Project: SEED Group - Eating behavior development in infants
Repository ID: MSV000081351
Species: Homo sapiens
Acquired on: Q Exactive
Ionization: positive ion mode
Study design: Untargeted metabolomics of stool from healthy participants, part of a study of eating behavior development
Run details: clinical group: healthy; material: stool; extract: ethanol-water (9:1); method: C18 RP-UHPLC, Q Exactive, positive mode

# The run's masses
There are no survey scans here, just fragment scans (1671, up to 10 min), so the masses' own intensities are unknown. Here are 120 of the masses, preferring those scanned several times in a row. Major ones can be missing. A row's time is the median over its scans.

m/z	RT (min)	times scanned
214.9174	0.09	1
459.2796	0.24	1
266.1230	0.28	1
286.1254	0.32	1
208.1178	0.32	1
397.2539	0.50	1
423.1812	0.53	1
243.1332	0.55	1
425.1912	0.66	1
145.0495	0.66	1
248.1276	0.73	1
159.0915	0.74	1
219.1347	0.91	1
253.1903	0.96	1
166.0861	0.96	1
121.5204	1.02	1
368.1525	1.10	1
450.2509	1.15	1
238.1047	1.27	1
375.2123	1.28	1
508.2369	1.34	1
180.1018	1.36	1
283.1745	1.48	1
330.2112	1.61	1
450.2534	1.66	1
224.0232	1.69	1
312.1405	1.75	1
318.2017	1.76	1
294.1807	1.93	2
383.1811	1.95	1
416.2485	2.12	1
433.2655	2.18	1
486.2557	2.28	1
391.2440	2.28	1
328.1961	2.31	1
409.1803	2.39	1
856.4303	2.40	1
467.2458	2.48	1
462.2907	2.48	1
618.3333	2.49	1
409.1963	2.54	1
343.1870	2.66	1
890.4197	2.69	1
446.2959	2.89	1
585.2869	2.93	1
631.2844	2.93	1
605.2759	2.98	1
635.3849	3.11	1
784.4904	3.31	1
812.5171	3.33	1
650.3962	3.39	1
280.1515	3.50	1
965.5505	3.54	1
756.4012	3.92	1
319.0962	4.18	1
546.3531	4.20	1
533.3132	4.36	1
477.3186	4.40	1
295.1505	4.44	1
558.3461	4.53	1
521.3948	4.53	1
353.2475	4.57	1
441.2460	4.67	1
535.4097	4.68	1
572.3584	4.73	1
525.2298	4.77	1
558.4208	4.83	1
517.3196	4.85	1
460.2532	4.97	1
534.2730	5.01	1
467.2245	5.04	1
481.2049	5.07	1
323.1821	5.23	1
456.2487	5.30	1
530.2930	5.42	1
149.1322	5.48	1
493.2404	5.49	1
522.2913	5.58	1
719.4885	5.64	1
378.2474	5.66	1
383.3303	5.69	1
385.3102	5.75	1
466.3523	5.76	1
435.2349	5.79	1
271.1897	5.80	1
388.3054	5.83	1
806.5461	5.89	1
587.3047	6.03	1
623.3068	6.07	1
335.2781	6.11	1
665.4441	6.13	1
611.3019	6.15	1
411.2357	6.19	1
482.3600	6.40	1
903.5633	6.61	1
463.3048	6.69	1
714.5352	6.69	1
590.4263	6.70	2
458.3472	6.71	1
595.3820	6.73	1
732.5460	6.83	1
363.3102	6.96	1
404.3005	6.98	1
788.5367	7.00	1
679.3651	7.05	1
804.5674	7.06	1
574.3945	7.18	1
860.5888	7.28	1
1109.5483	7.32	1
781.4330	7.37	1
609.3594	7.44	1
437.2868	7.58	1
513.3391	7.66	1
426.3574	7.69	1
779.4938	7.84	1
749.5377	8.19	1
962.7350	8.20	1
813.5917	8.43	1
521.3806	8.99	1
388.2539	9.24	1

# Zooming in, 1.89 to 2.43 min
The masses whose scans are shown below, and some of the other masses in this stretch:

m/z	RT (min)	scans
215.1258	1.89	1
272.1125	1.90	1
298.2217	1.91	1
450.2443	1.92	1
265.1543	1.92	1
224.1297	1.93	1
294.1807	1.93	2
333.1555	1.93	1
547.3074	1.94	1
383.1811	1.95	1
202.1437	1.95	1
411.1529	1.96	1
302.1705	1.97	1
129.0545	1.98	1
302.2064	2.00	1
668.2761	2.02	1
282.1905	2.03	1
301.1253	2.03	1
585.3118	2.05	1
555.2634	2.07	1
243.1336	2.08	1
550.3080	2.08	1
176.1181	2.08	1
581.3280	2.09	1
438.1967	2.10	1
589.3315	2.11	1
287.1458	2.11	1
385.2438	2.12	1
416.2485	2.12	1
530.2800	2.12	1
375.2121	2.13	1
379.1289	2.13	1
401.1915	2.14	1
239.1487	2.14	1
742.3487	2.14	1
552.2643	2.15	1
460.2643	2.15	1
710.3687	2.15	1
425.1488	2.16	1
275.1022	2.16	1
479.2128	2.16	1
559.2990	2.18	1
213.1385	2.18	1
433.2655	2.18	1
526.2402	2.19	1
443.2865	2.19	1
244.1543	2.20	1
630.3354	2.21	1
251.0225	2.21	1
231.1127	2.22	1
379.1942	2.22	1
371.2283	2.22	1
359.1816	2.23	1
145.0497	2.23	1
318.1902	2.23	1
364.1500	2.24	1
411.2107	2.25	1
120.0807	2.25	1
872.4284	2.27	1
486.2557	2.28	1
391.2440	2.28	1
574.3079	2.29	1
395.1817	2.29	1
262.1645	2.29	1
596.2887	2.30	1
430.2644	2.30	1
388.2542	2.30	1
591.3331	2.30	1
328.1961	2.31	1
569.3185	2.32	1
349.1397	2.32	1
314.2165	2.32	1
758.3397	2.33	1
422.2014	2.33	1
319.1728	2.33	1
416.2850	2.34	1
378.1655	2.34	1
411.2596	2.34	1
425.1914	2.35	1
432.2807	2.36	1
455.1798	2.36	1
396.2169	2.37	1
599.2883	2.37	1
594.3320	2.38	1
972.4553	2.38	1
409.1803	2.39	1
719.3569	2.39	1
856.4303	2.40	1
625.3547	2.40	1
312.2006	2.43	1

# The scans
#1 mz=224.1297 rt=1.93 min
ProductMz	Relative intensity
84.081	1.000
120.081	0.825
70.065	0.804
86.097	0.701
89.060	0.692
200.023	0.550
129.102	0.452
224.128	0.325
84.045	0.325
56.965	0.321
Low-mass fragments fit 120.081 C8H10N+, 89.060 C4H9O2+, 86.097 C5H12N+, 84.081 C5H10N+, 84.045 C4H6NO+, 70.065 C4H8N+. No confident formula. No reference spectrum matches.

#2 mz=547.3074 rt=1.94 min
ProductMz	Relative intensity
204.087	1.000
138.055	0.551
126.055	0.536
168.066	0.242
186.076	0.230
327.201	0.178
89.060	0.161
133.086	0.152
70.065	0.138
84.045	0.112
Tentative composition C22H47N2O13+. Another ion of the same compound would help confirm this. Confidence 0.74.
Annotated peaks: 327.201 C14H31O8+; 204.087 C8H14NO5+; 186.076 C8H12NO4+; 168.066 C8H10NO3+; 138.055 C7H8NO2+; 126.055 C6H8NO2+; 89.060 C4H9O2+; 84.045 C4H6NO+; 70.065 C4H8N+

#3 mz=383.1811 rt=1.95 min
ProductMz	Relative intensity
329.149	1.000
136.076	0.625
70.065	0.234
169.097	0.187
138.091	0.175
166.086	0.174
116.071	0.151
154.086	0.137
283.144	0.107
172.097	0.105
Tentative composition C18H27N2O7+. Confidence 0.57.
Annotated peaks: 329.149 C18H21N2O4+ (loss of 3 H2O); 283.144 C17H19N2O2+; 172.097 C8H14NO3+; 169.097 C8H13N2O2+; 166.086 C9H12NO2+; 154.086 C8H12NO2+; 138.091 C8H12NO+; 136.076 C8H10NO+; 116.071 C5H10NO2+; 70.065 C4H8N+

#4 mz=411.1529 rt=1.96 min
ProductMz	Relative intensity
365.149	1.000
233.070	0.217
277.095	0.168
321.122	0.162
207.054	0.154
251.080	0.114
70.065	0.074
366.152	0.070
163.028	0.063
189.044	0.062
Neutral losses: CH2O2 to 365.149. Low-mass fragments fit 70.065 C4H8N+. No confident formula. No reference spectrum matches.

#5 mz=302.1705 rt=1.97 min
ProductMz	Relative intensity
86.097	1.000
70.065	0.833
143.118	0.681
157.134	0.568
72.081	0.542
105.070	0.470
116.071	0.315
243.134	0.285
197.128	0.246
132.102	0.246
Likely formula C13H23N3O5 ([M+H]+, ion C13H24N3O5+). Confidence 0.74.
Annotated peaks: 243.134 C11H19N2O4+ (loss of C2H5NO); 197.128 C10H17N2O2+ (loss of C3H7NO3); 157.134 C8H17N2O+ (loss of C5H7NO4); 143.118 C7H15N2O+ (loss of C6H9NO4); 132.102 C6H14NO2+ (loss of C7H10N2O3); 116.071 C5H10NO2+ (loss of C8H14N2O3); 105.070 C8H9+ (loss of C5H15N3O5); 86.097 C5H12N+; 72.081 C4H10N+; 70.065 C4H8N+

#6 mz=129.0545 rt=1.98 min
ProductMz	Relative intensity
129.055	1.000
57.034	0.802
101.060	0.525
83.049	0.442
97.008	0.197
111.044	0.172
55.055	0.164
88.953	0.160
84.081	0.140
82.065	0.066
Neutral losses: H2O to 111.044, CO to 101.060, CH2O2 to 83.049, C2H2O3 to 55.055. Low-mass fragments fit 111.044 C6H7O2+, 101.060 C5H9O2+, 83.049 C5H7O+, 57.034 C3H5O+, 55.055 C4H7+. No confident formula. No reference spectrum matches.

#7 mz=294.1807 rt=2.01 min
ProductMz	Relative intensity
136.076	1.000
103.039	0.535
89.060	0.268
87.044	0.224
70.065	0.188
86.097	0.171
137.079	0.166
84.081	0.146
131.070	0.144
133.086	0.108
Likely formula C15H23N3O3 ([M+H]+, ion C15H24N3O3+). Confidence 0.84. Class: Carboxylic acids and derivatives.
Structure candidates for C15H23N3O3 [M+H]+, most likely first: CC(C)CC(NC(=O)C(N)Cc1ccc(O)cc1)C(N)=O (in silico), p=0.05; CC(C)CC(N)C(=O)NC(Cc1ccc(O)cc1)C(N)=O, p=0.04; CCC(C)C(NC(=O)C(N)Cc1ccc(O)cc1)C(N)=O (in silico), p=0.04; something else, p=0.87
Annotated peaks: 136.076 C8H10NO+ (loss of C7H14N2O2); 131.070 C6H11O3+ (loss of C9H13N3); 103.039 C4H7O3+ (loss of C11H17N3); 87.044 C4H7O2+; 86.097 C5H12N+; 84.081 C5H10N+; 70.065 C4H8N+

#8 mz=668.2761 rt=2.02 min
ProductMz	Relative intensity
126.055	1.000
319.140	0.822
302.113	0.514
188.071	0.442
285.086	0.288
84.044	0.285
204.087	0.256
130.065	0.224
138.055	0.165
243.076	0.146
Likely formula C29H41N5O13 ([M+H]+, ion C29H42N5O13+). Confidence 0.92.
Annotated peaks: 302.113 C15H16N3O4+; 285.086 C15H13N2O4+; 243.076 C13H11N2O3+; 204.087 C8H14NO5+; 188.071 C11H10NO2+; 138.055 C7H8NO2+; 130.065 C9H8N+; 126.055 C6H8NO2+; 84.044 C4H6NO+

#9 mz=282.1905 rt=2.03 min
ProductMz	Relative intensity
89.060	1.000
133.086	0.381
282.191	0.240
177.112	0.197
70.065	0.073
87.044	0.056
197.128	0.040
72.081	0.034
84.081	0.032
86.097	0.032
[M+NH4]+ of C12H24O6, probably 18-Crown-6, C1COCCOCCOCCOCCOCCO1. Confidence 0.78. Class: Organooxygen compounds.
Structure candidates for C12H24O6 [M+NH4]+, most likely first: 18-Crown-6, C1COCCOCCOCCOCCOCCO1, p=0.78; something else, p=0.22
Annotated peaks: 282.191 precursor; 177.112 C8H17O4+ (loss of C4H11NO2); 89.060 C4H9O2+ (loss of C8H19NO4); 87.044 C4H7O2+

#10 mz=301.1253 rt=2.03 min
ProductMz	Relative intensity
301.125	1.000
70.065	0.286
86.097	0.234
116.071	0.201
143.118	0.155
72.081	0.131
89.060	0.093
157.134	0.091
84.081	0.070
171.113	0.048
Low-mass fragments fit 171.113 C8H15N2O2+, 143.118 C7H15N2O+, 116.071 C5H10NO2+, 89.060 C4H9O2+, 86.097 C5H12N+, 84.081 C5H10N+, 72.081 C4H10N+, 70.065 C4H8N+. Formula candidates: C10H17N6O5+, score 0.20. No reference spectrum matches.

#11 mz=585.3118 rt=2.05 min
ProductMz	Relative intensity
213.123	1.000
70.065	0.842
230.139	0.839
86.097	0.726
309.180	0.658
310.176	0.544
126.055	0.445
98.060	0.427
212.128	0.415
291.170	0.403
Likely formula C27H44N4O10 ([M+H]+, ion C27H45N4O10+). Confidence 0.85.
Structure candidates for C27H44N4O10 [M+H]+, most likely first: CC(C)CC(NCC(=O)C(O)C(O)C(O)CO)C(=O)N1CCCC1C(=O)N1CCCC1C(=O)N1CCCC1C(=O)O (in silico), p=0.11; CCC(C)C(NCC(=O)C(O)C(O)C(O)CO)C(=O)N1CCCC1C(=O)N1CCCC1C(=O)N1CCCC1C(=O)O (in silico), p=0.03; something else, p=0.86
Annotated peaks: 310.176 C15H24N3O4+; 309.180 C16H25N2O4+; 291.170 C16H23N2O3+; 230.139 C11H20NO4+; 213.123 C10H17N2O3+; 212.128 C11H18NO3+; 126.055 C6H8NO2+; 98.060 C5H8NO+; 86.097 C5H12N+; 70.065 C4H8N+

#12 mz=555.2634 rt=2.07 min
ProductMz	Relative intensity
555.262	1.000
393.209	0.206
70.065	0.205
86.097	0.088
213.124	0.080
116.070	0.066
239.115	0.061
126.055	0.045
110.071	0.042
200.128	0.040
Neutral losses: C6H10O5 to 393.209. Low-mass fragments fit 126.055 C6H8NO2+, 116.070 C5H10NO2+, 110.071 C5H8N3+, 86.097 C5H12N+, 70.065 C4H8N+. No confident formula. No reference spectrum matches.

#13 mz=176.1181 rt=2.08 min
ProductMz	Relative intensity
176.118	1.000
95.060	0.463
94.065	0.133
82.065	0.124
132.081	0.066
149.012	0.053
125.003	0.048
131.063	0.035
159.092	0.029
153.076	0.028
Likely formula C10H13N3 ([M+H]+, ion C10H14N3+). Confidence 0.82.
Annotated peaks: 176.118 precursor; 159.092 C10H11N2+ (loss of NH3); 132.081 C9H10N+ (loss of CH4N2); 95.060 C5H7N2+ (loss of C5H7N); 94.065 C6H8N+ (loss of C4H6N2); 82.065 C5H8N+ (loss of C5H6N2)

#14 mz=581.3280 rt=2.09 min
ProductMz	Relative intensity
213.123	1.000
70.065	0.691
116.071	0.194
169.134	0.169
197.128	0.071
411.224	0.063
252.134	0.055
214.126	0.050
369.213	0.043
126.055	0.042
Likely formula C27H44N6O8 ([M+H]+, ion C27H45N6O8+). Confidence 0.98. Class: Polypeptides.
Annotated peaks: 411.224 C19H31N4O6+ (loss of C8H14N2O2); 369.213 C17H29N4O5+; 252.134 C12H18N3O3+; 213.123 C10H17N2O3+; 197.128 C10H17N2O2+; 169.134 C9H17N2O+; 126.055 C6H8NO2+; 116.071 C5H10NO2+; 70.065 C4H8N+

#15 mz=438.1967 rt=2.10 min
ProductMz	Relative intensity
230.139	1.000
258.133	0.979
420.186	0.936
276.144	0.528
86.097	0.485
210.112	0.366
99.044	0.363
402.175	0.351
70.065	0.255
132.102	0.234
Ion formula C18H32NO11+; adduct and structure open. Confidence 0.99.
Annotated peaks: 420.186 C18H30NO10+ (loss of H2O); 402.175 C18H28NO9+ (loss of 2 H2O); 276.144 C12H22NO6+ (loss of C6H10O5); 258.133 C12H20NO5+ (loss of C6H12O6); 230.139 C11H20NO4+; 210.112 C11H16NO3+; 132.102 C6H14NO2+; 99.044 C5H7O2+; 86.097 C5H12N+; 70.065 C4H8N+

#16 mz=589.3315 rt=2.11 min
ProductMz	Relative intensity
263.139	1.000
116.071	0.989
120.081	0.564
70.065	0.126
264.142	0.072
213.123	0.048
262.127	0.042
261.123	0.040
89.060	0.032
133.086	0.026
Low-mass fragments fit 120.081 C8H10N+, 116.071 C5H10NO2+, 70.065 C4H8N+. Formula candidates: C32H49N2O6S+, score 0.08. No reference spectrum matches.

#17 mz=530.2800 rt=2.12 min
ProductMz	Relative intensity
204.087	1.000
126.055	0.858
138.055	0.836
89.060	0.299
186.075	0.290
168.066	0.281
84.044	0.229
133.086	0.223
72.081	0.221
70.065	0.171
Low-mass fragments fit 168.066 C8H10NO3+, 138.055 C7H8NO2+, 126.055 C6H8NO2+, 89.060 C4H9O2+, 84.044 C4H6NO+, 72.081 C4H10N+, 70.065 C4H8N+. No confident formula. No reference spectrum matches.

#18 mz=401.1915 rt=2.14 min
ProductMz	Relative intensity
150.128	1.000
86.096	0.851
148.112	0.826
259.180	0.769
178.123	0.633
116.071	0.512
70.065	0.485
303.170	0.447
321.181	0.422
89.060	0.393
Formula candidates: C18H29N2O8+, score 0.86. The first would be C18H28N2O8 as [M+H]+. Assuming C18H29N2O8+: fragment formulas: 321.181 C17H25N2O4+, 303.170 C17H23N2O3+, 259.180 C16H23N2O+, 178.123 C11H16NO+, 150.128 C10H16N+, 148.112 C10H14N+, 116.071 C5H10NO2+, 89.060 C4H9O2+, 86.096 C5H12N+, 70.065 C4H8N+. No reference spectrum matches.

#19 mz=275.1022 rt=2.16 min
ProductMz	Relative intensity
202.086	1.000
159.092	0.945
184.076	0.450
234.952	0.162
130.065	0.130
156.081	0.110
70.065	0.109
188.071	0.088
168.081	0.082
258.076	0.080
Ion C14H15N2O4+; neutral C14H14N2O4, RDBE 9; structure open.
Annotated peaks: 258.076 C14H12NO4+ (loss of NH3); 202.086 C12H12NO2+ (loss of C2H3NO2); 188.071 C11H10NO2+ (loss of C3H5NO2); 184.076 C12H10NO+ (loss of C2H5NO3); 168.081 C12H10N+ (loss of C2H5NO4); 159.092 C10H11N2+ (loss of C4H4O4); 156.081 C11H10N+ (loss of C3H5NO4); 130.065 C9H8N+ (loss of C5H7NO4); 70.065 C4H8N+

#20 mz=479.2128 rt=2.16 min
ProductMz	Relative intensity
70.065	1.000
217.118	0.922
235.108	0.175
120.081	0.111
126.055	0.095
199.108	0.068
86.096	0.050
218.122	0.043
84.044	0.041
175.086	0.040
Ion formula C22H31N4O8+; adduct and structure open. Confidence 0.99. Class: Polypeptides.
Annotated peaks: 235.108 C12H15N2O3+; 217.118 C9H17N2O4+; 199.108 C9H15N2O3+; 175.086 C10H11N2O+; 126.055 C6H8NO2+; 120.081 C8H10N+; 86.096 C5H12N+; 84.044 C4H6NO+; 70.065 C4H8N+

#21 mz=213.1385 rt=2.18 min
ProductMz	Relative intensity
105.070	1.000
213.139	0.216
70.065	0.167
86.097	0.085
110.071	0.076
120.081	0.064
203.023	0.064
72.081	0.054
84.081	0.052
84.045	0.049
Ion formula C14H17N2+; adduct and structure open. Confidence 1.00.
Structure candidates for C14H17N2 [M]+, most likely first: 4-methyl-1-[(3-methylphenyl)methyl]pyridin-1-ium-2-amine, Cc1cccc(C[n+]2ccc(C)cc2N)c1, p=0.12; 3-methyl-1-[(3-methylphenyl)methyl]pyridin-1-ium-2-amine, Cc1cccc(C[n+]2cccc(C)c2N)c1, p=0.10; 5-methyl-1-[(3-methylphenyl)methyl]pyridin-1-ium-2-amine, Cc1cccc(C[n+]2cc(C)ccc2N)c1, p=0.08; something else, p=0.70
Annotated peaks: 213.139 precursor; 120.081 C8H10N+ (loss of C6H7N); 105.070 C8H9+ (loss of C6H8N2); 86.097 C5H12N+ (loss of C9H5N); 84.081 C5H10N+ (loss of C9H7N); 72.081 C4H10N+ (loss of C10H7N); 70.065 C4H8N+ (loss of C10H9N)

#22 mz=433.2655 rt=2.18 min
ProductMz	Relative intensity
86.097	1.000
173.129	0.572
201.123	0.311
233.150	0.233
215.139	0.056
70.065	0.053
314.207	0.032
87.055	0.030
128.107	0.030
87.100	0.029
Likely formula C19H36N4O7 ([M+H]+, ion C19H37N4O7+). Confidence 0.98.
Annotated peaks: 233.150 C10H21N2O4+; 215.139 C10H19N2O3+; 201.123 C9H17N2O3+; 173.129 C8H17N2O2+; 86.097 C5H12N+; 70.065 C4H8N+

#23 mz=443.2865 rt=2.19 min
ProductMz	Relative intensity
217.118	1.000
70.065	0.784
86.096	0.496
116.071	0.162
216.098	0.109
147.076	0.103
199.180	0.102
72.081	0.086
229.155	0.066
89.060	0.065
Likely formula C21H38N4O6 ([M+H]+, ion C21H39N4O6+). Confidence 0.96. Class: Polypeptides.
Structure candidates for C21H38N4O6 [M+H]+, most likely first: CCC(C)C(N)C(=O)NC(C(=O)N1CCCC1C(=O)NC(C(=O)O)C(C)O)C(C)CC (in silico), p=0.05; CCC(C)C(NC(=O)C(N)CC(C)C)C(=O)N1CCCC1C(=O)NC(C(=O)O)C(C)O (in silico), p=0.04; CCC(C)C(N)C(=O)NC(CC(C)C)C(=O)N1CCCC1C(=O)NC(C(=O)O)C(C)O (in silico), p=0.03; something else, p=0.88
Annotated peaks: 229.155 C11H21N2O3+; 217.118 C9H17N2O4+; 216.098 C8H14N3O4+; 199.180 C11H23N2O+; 147.076 C5H11N2O3+; 116.071 C5H10NO2+; 86.096 C5H12N+; 72.081 C4H10N+; 70.065 C4H8N+

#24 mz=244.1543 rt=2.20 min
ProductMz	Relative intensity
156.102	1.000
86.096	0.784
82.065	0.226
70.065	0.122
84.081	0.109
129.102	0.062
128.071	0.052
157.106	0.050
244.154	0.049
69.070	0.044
Ion formula C12H22NO4+; adduct and structure open. Confidence 1.00.
Annotated peaks: 244.154 precursor; 156.102 C8H14NO2+ (loss of C4H8O2); 128.071 C6H10NO2+ (loss of C6H12O2); 86.096 C5H12N+ (loss of C7H10O4); 84.081 C5H10N+ (loss of C7H12O4); 82.065 C5H8N+ (loss of C7H14O4); 70.065 C4H8N+ (loss of C8H14O4); 69.070 C5H9+ (loss of C7H13NO4)

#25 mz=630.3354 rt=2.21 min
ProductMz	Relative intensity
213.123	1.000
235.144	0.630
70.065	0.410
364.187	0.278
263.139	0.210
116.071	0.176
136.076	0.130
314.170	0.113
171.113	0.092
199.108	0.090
Low-mass fragments fit 171.113 C8H15N2O2+, 136.076 C8H10NO+, 116.071 C5H10NO2+, 70.065 C4H8N+. No confident formula. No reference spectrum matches.

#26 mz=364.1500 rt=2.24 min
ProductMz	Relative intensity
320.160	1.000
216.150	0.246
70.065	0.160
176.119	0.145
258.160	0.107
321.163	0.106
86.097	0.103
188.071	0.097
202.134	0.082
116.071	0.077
Tentative composition C17H22N3O6+. Confidence 0.59.
Structure candidates for C17H21N3O6 [M+H]+, most likely first: O=C(CNC(=O)OCc1ccccc1)NCC(=O)N1CCCC1C(=O)O, p=0.38; O=C(O)CNC(=O)C1CCCN1C(=O)CNC(=O)OCc1ccccc1, p=0.04; something else, p=0.58
Annotated peaks: 320.160 C16H22N3O4+ (loss of CO2); 258.160 C15H20N3O+ (loss of C2H2O5); 216.150 C13H18N3+ (loss of C4H4O6); 202.134 C12H16N3+ (loss of C5H6O6); 188.071 C11H10NO2+ (loss of C6H12N2O4); 176.119 C10H14N3+ (loss of C7H8O6); 116.071 C5H10NO2+; 86.097 C5H12N+; 70.065 C4H8N+

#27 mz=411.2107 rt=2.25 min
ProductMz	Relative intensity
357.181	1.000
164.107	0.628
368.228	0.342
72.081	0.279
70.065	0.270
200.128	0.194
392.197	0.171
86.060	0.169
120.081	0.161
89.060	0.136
Low-mass fragments fit 164.107 C10H14NO+, 120.081 C8H10N+, 89.060 C4H9O2+, 86.060 C4H8NO+, 72.081 C4H10N+, 70.065 C4H8N+. No confident formula. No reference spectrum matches.

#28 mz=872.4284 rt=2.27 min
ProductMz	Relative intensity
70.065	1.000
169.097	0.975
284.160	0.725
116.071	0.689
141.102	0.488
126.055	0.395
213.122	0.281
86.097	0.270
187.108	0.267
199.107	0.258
Low-mass fragments fit 169.097 C8H13N2O2+, 141.102 C7H13N2O+, 126.055 C6H8NO2+, 116.071 C5H10NO2+, 86.097 C5H12N+, 70.065 C4H8N+. No confident formula. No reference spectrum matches.

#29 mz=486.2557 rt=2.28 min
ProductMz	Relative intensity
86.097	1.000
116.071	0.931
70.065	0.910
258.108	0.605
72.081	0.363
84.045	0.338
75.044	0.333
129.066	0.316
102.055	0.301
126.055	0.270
Tentative composition C21H36N5O8+. Confidence 0.83. Class: Carboxylic acids and derivatives.
Annotated peaks: 258.108 C10H16N3O5+; 129.066 C5H9N2O2+; 126.055 C6H8NO2+; 116.071 C5H10NO2+; 102.055 C4H8NO2+; 86.097 C5H12N+; 84.045 C4H6NO+; 75.044 C3H7O2+; 72.081 C4H10N+; 70.065 C4H8N+

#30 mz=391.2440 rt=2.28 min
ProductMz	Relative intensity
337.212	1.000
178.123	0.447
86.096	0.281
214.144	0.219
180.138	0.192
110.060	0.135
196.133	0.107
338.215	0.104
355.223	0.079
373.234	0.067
Likely formula C18H34N2O7 ([M+H]+, ion C18H35N2O7+). Confidence 0.95. Class: Carboxylic acids and derivatives.
Annotated peaks: 373.234 C18H33N2O6+ (loss of H2O); 355.223 C18H31N2O5+ (loss of 2 H2O); 337.212 C18H29N2O4+ (loss of 3 H2O); 214.144 C11H20NO3+ (loss of C7H15NO4); 196.133 C11H18NO2+ (loss of C7H17NO5); 180.138 C11H18NO+; 178.123 C11H16NO+; 110.060 C6H8NO+; 86.096 C5H12N+

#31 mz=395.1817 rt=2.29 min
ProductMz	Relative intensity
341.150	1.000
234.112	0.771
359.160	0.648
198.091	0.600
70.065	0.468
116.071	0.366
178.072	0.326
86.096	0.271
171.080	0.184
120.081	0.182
Ion formula C19H27N2O7+; adduct and structure open. Confidence 0.92. Class: Carboxylic acids and derivatives.
Annotated peaks: 359.160 C19H23N2O5+ (loss of 2 H2O); 341.150 C19H21N2O4+ (loss of 3 H2O); 234.112 C13H16NO3+ (loss of C6H11NO4); 198.091 C13H12NO+ (loss of C6H15NO6); 171.080 C12H11O+; 120.081 C8H10N+; 116.071 C5H10NO2+; 86.096 C5H12N+; 70.065 C4H8N+

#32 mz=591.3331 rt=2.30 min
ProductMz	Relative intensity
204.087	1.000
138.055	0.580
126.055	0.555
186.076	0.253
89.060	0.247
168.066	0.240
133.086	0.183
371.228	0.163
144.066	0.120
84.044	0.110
Likely formula C24H47NO14 ([M+NH4]+, ion C24H51N2O14+). Confidence 0.91. Class: Organooxygen compounds.
Structure candidates for C24H47NO14 [M+NH4]+, most likely first: CC(=O)NC1C(OCCOCCOCCOCCOCCOCCOCCOCCO)OC(CO)C(O)C1O (in silico), p=0.16; something else, p=0.84
Annotated peaks: 371.228 C16H35O9+; 204.087 C8H14NO5+; 186.076 C8H12NO4+; 168.066 C8H10NO3+; 144.066 C6H10NO3+; 138.055 C7H8NO2+; 126.055 C6H8NO2+; 89.060 C4H9O2+; 84.044 C4H6NO+

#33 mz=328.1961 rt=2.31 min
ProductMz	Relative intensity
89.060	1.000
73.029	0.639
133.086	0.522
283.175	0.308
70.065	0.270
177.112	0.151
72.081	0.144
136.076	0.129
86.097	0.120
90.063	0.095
Ion formula C13H30NO8+; adduct and structure open. Confidence 0.99. Class: Carboxylic acids and derivatives.
Annotated peaks: 283.175 C12H27O7+ (loss of CH3NO); 177.112 C8H17O4+ (loss of C5H13NO4); 89.060 C4H9O2+; 73.029 C3H5O2+

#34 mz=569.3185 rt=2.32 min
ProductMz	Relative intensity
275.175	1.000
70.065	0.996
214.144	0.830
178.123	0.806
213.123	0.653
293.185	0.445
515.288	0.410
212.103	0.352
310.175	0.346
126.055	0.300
Neutral losses: 3 H2O to 515.288. Low-mass fragments fit 126.055 C6H8NO2+, 70.065 C4H8N+. Formula candidates: C27H45N4O9+, score 0.10. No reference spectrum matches.

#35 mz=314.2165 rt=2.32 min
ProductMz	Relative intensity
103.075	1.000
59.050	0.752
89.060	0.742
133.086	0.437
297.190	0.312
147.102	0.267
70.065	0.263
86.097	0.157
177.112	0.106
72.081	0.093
Ion formula C13H32NO7+; adduct and structure open. Confidence 1.00. Class: Organooxygen compounds.
Annotated peaks: 297.190 C13H29O7+ (loss of NH3); 147.102 C7H15O3+; 103.075 C5H11O2+; 89.060 C4H9O2+; 59.050 C3H7O+

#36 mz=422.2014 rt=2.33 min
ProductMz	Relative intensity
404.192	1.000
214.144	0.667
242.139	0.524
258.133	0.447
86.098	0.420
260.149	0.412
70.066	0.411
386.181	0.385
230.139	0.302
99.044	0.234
Tentative composition C18H32NO10+. Confidence 0.89.
Annotated peaks: 404.192 C18H30NO9+ (loss of H2O); 386.181 C18H28NO8+ (loss of 2 H2O); 260.149 C12H22NO5+ (loss of C6H10O5); 258.133 C12H20NO5+ (loss of C6H12O5); 242.139 C12H20NO4+ (loss of C6H12O6); 230.139 C11H20NO4+ (loss of C7H12O6); 214.144 C11H20NO3+; 99.044 C5H7O2+

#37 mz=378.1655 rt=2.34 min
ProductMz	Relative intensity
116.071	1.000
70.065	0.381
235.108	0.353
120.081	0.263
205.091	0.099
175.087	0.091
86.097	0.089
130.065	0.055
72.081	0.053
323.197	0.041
[M+H]+ of C18H23N3O6; a weak lead is Asp-Phe-Pro, NC(CC(=O)O)C(=O)NC(Cc1ccccc1)C(=O)N1CCCC1C(=O)O or something close to it. Confidence 0.59.
Annotated peaks: 235.108 C12H15N2O3+ (loss of C6H9NO3); 175.087 C10H11N2O+; 130.065 C9H8N+; 120.081 C8H10N+; 116.071 C5H10NO2+; 86.097 C5H12N+; 72.081 C4H10N+; 70.065 C4H8N+

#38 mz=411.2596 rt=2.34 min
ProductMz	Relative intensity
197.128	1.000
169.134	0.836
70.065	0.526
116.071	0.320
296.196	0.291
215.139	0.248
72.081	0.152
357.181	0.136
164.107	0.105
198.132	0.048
Likely formula C20H34N4O5 ([M+H]+, ion C20H35N4O5+). Confidence 0.99. Class: Polypeptides.
Structure candidates for C20H34N4O5 [M+H]+, most likely first: CC(C)C(N)C(=O)N1CCCC1C(=O)NC(C(=O)N1CCCC1C(=O)O)C(C)C (in silico), p=0.21; Pro-Val-Val-Pro, CC(C)C(NC(=O)C1CCCN1)C(=O)NC(C(=O)N1CCCC1C(=O)O)C(C)C, p=0.04; something else, p=0.75
Annotated peaks: 296.196 C15H26N3O3+ (loss of C5H9NO2); 215.139 C10H19N2O3+ (loss of C10H16N2O2); 197.128 C10H17N2O2+; 169.134 C9H17N2O+; 164.107 C10H14NO+; 116.071 C5H10NO2+; 72.081 C4H10N+; 70.065 C4H8N+

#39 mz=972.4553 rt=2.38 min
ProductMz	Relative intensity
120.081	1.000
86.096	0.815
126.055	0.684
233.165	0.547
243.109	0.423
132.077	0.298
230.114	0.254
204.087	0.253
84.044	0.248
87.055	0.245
Low-mass fragments fit 126.055 C6H8NO2+, 120.081 C8H10N+, 87.055 C3H7N2O+, 86.096 C5H12N+, 84.044 C4H6NO+. No confident formula. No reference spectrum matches.

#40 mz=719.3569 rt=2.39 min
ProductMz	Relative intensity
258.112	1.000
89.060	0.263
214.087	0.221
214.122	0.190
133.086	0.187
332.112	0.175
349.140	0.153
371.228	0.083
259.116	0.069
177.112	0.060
Low-mass fragments fit 89.060 C4H9O2+. No confident formula. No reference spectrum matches.

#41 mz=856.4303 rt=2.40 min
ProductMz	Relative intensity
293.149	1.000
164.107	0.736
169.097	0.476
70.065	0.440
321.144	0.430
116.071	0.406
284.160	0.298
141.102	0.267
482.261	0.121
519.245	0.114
Low-mass fragments fit 169.097 C8H13N2O2+, 164.107 C10H14NO+, 141.102 C7H13N2O+, 116.071 C5H10NO2+, 70.065 C4H8N+. No confident formula. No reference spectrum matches.

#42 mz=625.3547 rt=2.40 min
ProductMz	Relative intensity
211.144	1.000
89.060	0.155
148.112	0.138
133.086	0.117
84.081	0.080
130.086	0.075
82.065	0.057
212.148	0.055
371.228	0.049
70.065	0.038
Low-mass fragments fit 148.112 C10H14N+, 130.086 C6H12NO2+, 89.060 C4H9O2+, 84.081 C5H10N+, 82.065 C5H8N+. Formula candidates: C28H53N2O13+, score 0.16. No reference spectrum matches.

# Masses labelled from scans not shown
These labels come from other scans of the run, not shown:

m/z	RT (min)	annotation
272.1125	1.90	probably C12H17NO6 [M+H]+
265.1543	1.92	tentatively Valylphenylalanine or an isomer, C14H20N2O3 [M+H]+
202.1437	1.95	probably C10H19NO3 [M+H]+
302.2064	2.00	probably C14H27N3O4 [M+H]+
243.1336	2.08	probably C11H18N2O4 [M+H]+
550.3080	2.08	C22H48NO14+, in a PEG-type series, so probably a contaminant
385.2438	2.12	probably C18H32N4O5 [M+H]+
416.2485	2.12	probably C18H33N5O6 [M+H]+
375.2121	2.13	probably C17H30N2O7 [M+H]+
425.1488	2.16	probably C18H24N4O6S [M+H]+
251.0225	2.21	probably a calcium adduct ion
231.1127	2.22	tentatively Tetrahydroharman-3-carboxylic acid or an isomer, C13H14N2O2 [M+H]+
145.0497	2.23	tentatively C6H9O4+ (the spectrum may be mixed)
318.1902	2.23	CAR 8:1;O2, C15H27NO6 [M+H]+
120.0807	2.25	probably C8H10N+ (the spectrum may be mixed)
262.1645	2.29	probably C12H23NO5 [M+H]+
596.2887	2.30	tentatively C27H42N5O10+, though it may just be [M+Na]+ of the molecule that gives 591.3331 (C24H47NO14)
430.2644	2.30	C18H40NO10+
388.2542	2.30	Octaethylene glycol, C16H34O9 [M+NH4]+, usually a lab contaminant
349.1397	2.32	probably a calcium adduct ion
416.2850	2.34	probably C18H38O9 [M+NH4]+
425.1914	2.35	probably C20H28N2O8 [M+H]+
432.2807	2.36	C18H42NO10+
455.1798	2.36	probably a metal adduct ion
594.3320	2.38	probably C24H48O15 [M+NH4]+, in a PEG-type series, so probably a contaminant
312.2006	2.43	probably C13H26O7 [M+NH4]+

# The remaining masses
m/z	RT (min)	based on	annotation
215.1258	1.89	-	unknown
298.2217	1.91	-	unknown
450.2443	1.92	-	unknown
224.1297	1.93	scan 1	unknown
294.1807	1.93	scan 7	probably C15H23N3O3 [M+H]+
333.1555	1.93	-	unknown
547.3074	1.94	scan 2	tentatively C22H47N2O13+
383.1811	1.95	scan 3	tentatively C18H27N2O7+
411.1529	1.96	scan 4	unknown
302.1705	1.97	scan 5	probably C13H23N3O5 [M+H]+
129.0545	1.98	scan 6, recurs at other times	unknown (perhaps background, or a peak's tail)
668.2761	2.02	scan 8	probably C29H41N5O13 [M+H]+
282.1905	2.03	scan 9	likely 18-Crown-6, C12H24O6 [M+NH4]+, usually a lab contaminant
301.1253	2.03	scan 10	unknown
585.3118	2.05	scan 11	probably C27H44N4O10 [M+H]+
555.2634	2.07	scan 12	unknown
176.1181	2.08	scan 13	probably C10H13N3 [M+H]+
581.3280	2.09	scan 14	probably C27H44N6O8 [M+H]+
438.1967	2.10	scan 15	C18H32NO11+
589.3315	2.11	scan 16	unknown
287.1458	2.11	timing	probably [M+Na]+ of the molecule that gives 282.1905 (likely 18-Crown-6), usually a lab contaminant
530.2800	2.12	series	likely an ethoxylated polymer, one of a series 44.026 Da apart in neutral mass
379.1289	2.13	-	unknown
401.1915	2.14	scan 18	unknown
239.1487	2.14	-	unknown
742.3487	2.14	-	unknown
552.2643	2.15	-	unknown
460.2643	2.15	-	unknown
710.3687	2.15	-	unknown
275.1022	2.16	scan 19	C14H15N2O4+
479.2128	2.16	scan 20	C22H31N4O8+
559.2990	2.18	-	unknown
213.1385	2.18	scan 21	C14H17N2+
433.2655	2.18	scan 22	probably C19H36N4O7 [M+H]+
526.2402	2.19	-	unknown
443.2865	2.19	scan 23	probably C21H38N4O6 [M+H]+
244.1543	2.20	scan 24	C12H22NO4+
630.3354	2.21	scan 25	unknown
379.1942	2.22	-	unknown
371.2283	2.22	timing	probably [M+H]+ of the molecule that gives 388.2542 (Octaethylene glycol), usually a lab contaminant
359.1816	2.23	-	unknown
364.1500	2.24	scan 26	tentatively C17H22N3O6+
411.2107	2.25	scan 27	unknown
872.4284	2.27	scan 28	unknown
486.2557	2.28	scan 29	tentatively C21H36N5O8+
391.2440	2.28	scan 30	probably C18H34N2O7 [M+H]+
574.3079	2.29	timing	probably [M+H]+ of the molecule that gives 591.3331 (C24H47NO14)
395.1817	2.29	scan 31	C19H27N2O7+
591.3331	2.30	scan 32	probably C24H47NO14 [M+NH4]+
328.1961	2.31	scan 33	C13H30NO8+
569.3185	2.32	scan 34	unknown
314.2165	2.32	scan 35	C13H32NO7+, in a PEG-type series, so probably a contaminant
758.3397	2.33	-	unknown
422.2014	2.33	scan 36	tentatively C18H32NO10+
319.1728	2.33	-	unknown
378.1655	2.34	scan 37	tentatively Asp-Phe-Pro or an isomer, C18H23N3O6 [M+H]+
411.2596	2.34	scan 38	probably C20H34N4O5 [M+H]+
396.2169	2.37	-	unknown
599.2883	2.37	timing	probably [M+Na]+ of the molecule that gives 594.3320 (C24H48O15), in a PEG-type series, so probably a contaminant
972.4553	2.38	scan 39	unknown
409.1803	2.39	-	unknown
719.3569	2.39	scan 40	unknown
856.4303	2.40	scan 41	unknown
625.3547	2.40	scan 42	unknown

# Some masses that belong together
- At 2.03 min, 2 masses probably come from one molecule, likely 18-Crown-6 (C12H24O6), usually a lab contaminant: 282.1905 [M+NH4]+ and 287.1458 [M+Na]+.
- At 2.30 min, 2 masses probably come from one molecule, Octaethylene glycol (C16H34O9), usually a lab contaminant: 388.2542 [M+NH4]+ and 371.2283 [M+H]+.
- At 2.30 min, 2 masses probably come from one molecule, C24H47NO14: 591.3331 [M+NH4]+ and 574.3079 [M+H]+.
- At 2.38 min, 2 masses probably come from one molecule, C24H48O15, in a PEG-type series, so probably a contaminant: 594.3320 [M+NH4]+ and 599.2883 [M+Na]+.